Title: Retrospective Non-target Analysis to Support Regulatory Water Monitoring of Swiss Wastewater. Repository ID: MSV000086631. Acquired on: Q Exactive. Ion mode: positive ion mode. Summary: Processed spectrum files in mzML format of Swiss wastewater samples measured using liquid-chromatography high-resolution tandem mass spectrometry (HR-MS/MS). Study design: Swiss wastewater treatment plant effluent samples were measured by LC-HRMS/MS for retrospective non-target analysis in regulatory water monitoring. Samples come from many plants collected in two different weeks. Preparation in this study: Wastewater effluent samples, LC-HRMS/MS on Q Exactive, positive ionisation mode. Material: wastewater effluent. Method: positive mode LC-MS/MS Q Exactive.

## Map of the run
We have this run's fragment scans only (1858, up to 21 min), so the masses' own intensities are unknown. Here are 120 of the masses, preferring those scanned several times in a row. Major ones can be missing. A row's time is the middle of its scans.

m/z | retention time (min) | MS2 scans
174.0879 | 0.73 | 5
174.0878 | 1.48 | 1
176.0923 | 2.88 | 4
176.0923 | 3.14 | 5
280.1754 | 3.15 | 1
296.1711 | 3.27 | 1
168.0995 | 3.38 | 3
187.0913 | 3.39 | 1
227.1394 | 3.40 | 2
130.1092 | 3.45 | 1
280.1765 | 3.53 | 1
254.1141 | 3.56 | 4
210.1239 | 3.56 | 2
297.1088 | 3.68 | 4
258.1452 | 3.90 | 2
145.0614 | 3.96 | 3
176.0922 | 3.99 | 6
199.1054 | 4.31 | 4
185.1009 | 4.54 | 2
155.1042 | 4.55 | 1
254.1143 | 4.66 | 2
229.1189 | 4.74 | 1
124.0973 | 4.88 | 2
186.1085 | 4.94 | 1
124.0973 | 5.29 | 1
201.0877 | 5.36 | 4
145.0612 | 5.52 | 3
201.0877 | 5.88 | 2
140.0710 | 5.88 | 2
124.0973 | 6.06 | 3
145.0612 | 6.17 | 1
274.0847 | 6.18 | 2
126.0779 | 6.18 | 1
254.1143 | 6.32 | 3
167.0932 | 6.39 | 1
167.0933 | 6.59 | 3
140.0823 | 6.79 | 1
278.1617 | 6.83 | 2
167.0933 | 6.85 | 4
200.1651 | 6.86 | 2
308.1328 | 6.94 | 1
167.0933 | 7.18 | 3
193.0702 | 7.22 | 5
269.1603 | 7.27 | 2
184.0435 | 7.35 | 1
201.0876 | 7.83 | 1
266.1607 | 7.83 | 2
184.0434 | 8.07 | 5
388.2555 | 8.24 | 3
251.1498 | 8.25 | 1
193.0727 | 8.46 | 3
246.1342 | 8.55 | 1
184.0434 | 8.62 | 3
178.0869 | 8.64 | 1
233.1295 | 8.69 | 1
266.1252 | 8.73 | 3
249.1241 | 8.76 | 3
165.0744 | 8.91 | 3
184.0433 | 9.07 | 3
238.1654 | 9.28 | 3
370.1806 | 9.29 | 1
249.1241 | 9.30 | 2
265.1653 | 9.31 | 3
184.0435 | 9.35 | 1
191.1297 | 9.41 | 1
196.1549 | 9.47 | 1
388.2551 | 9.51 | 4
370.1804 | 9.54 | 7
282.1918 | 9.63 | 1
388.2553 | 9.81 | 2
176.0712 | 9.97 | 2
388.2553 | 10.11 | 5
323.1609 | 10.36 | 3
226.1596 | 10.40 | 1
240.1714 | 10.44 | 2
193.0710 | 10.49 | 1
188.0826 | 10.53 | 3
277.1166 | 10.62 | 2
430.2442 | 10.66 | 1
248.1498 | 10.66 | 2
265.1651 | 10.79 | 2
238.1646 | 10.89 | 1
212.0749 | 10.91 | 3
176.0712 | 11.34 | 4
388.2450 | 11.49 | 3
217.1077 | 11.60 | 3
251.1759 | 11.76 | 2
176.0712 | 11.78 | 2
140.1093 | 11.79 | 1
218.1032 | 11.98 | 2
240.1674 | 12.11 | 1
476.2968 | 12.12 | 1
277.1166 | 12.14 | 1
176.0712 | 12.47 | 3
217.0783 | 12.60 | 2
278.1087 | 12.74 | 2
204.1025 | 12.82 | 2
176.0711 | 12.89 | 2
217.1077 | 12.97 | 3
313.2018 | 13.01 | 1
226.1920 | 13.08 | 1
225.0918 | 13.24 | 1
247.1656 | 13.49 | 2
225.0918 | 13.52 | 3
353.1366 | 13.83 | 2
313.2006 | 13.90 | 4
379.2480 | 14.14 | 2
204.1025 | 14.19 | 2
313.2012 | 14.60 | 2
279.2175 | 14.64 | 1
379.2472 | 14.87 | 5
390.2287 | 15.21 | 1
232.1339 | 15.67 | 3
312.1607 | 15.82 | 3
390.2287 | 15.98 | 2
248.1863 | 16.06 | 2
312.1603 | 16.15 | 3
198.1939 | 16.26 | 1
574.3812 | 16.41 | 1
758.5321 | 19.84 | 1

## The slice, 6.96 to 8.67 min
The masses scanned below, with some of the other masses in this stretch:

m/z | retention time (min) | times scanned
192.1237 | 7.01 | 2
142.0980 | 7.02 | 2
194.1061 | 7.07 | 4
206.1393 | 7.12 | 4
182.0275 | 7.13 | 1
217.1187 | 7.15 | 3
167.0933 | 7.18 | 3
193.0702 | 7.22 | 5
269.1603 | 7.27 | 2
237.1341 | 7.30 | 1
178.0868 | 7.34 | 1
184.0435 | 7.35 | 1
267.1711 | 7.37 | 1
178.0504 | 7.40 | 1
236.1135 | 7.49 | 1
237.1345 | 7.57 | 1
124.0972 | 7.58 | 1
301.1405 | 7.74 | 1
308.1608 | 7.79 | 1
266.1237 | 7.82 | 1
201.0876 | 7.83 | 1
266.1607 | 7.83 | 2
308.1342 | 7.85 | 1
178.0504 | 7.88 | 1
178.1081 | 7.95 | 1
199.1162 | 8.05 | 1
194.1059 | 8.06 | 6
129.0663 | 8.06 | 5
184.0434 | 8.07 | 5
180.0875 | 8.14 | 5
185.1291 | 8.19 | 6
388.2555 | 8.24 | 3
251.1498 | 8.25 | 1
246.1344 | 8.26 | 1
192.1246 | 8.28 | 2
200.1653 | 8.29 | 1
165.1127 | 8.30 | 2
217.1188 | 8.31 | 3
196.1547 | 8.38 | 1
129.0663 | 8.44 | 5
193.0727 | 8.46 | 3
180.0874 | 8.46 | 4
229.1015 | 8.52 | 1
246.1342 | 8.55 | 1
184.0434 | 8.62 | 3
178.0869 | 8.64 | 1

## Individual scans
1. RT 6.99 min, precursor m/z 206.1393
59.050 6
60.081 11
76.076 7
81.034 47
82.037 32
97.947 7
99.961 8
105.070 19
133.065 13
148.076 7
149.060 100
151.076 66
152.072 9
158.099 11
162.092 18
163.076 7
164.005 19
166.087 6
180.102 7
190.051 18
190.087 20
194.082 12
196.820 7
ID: Precursor loses C6H10O4 to 60.081. Small ions: 76.076 C3H10NO+, 60.081 C3H10N+.

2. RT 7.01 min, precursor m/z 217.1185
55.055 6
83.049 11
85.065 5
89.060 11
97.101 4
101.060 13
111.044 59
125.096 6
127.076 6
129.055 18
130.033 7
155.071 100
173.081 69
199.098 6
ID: Tentative composition C9H17N2O4+. A better scan would help confirm this.

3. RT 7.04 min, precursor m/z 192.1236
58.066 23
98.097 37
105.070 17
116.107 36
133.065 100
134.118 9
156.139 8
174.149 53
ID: Tentative composition C8H18NO4+. The call may need more than this one scan.

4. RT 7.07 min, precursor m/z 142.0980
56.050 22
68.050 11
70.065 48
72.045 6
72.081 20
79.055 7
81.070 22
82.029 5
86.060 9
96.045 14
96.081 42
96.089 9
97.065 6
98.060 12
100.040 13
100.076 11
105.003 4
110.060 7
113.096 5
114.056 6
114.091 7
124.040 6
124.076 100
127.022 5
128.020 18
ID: Tentative composition C6H12N3O+. May be an in-source fragment.

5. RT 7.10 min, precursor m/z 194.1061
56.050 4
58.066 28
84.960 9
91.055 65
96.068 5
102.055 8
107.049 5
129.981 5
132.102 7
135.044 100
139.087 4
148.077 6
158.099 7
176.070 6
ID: Small ions: 58.066 C3H8N+.

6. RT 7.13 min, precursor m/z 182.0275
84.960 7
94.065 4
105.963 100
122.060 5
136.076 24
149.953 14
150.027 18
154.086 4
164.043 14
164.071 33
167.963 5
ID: Probably not a sample metabolite as such: calcium adduct ion, CaC2H12N3O2S+.

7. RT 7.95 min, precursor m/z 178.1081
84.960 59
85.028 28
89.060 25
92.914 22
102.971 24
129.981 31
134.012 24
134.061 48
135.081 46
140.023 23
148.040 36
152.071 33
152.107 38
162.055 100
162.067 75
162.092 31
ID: Small ions: 89.060 C4H9O2+.

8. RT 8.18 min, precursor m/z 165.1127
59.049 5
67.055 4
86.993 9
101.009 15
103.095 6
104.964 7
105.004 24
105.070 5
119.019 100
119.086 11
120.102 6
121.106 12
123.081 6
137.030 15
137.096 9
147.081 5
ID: Tentative composition C7H17O4+. The call may need more than this one scan. Much of the strong signal is not assigned to this ion.

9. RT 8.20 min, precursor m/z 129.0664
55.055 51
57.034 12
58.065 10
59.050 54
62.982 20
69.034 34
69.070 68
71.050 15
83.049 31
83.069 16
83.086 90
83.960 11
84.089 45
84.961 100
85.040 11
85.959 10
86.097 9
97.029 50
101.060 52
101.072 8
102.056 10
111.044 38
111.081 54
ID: Peaks explained: 59.050 C3H7O+, 55.055 C4H7+. The ion is C5H9N2O2+.

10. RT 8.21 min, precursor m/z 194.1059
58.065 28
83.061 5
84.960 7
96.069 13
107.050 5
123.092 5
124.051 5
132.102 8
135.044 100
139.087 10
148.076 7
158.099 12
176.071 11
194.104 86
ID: Small ions: 139.087 C7H11N2O+, 83.061 C4H7N2+, 58.065 C3H8N+.

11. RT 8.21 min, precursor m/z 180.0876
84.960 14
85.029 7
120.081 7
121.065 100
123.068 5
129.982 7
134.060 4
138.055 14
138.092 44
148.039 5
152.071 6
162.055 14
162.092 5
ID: Small ions: 138.055 C7H8NO2+, 120.081 C8H10N+.

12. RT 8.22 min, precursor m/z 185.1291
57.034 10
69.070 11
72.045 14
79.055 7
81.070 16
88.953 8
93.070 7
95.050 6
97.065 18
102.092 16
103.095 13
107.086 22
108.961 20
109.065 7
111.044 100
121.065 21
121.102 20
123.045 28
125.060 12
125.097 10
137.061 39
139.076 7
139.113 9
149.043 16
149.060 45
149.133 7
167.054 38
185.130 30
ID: Tentative composition C9H17N2O2+.

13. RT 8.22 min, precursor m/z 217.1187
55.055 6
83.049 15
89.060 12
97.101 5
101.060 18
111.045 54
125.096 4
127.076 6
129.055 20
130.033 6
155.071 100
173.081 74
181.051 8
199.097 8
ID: Tentative composition C9H17N2O4+. A better scan would help confirm this.

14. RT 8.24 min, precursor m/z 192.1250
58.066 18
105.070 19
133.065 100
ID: The ion is C9H14N5+. A better scan would help confirm this.

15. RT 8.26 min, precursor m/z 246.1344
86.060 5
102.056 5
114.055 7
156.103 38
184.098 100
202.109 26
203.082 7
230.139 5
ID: Tentative composition C11H20NO5+.

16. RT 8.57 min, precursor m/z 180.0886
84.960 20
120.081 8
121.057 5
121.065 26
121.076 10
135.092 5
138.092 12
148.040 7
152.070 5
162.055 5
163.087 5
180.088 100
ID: Tentative composition C7H10N5O+. The call may need more than this one scan.

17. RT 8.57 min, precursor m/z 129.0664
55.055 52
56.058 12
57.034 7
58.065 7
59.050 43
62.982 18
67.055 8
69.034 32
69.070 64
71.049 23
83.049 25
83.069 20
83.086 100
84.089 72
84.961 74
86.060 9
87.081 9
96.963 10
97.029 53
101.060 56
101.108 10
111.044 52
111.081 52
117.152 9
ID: Assigned product ions: 59.050 C3H7O+, 55.055 C4H7+. The ion is C5H9N2O2+.

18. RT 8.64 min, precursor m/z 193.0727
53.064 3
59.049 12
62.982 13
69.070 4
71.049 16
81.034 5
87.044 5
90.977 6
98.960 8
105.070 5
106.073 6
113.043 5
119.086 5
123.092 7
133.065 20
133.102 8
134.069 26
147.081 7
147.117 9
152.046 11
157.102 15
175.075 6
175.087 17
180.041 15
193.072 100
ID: Tentative composition C8H9N4O2+. A better scan would help confirm this.

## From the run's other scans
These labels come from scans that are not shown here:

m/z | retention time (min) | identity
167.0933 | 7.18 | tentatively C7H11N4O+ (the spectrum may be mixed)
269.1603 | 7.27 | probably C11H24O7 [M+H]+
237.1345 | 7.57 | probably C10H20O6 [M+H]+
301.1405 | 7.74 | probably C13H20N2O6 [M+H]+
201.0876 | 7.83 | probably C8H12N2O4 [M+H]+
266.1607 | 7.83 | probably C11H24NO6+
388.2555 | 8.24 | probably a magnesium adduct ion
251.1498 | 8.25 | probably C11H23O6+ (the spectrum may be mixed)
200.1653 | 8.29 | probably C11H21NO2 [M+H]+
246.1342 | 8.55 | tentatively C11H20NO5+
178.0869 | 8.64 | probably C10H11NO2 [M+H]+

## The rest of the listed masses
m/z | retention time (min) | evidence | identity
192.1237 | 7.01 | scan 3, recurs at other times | tentatively C8H18NO4+ (perhaps background, or a peak's tail)
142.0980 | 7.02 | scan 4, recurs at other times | tentatively C6H12N3O+ (perhaps background, or a peak's tail)
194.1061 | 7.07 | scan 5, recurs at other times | unknown (perhaps background, or a peak's tail)
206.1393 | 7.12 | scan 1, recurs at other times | unknown (perhaps background, or a peak's tail)
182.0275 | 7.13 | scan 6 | probably a calcium adduct ion
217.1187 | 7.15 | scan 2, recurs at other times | tentatively C9H17N2O4+ (perhaps background, or a peak's tail)
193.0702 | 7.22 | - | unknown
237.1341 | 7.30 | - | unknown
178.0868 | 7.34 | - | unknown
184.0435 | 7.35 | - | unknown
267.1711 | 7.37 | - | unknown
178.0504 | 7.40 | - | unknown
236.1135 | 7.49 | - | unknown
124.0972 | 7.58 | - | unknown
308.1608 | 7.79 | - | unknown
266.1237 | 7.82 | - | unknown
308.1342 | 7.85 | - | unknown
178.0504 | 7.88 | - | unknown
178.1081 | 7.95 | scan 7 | unknown
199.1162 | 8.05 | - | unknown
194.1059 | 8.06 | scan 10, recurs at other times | unknown (perhaps background, or a peak's tail)
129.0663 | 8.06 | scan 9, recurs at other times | probably C5H9N2O2+ (perhaps background, or a peak's tail)
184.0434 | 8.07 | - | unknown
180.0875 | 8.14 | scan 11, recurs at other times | unknown (perhaps background, or a peak's tail)
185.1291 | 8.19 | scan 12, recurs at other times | tentatively C9H17N2O2+ (perhaps background, or a peak's tail)
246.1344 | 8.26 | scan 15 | tentatively C11H20NO5+
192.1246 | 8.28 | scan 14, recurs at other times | probably C9H14N5+ (perhaps background, or a peak's tail)
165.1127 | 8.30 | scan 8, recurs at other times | tentatively C7H17O4+ (the spectrum may be mixed) (perhaps background, or a peak's tail)
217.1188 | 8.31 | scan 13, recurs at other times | tentatively C9H17N2O4+ (perhaps background, or a peak's tail)
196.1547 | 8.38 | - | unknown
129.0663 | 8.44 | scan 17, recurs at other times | probably C5H9N2O2+ (perhaps background, or a peak's tail)
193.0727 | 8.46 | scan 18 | tentatively C8H9N4O2+
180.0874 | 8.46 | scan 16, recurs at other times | tentatively C7H10N5O+ (perhaps background, or a peak's tail)
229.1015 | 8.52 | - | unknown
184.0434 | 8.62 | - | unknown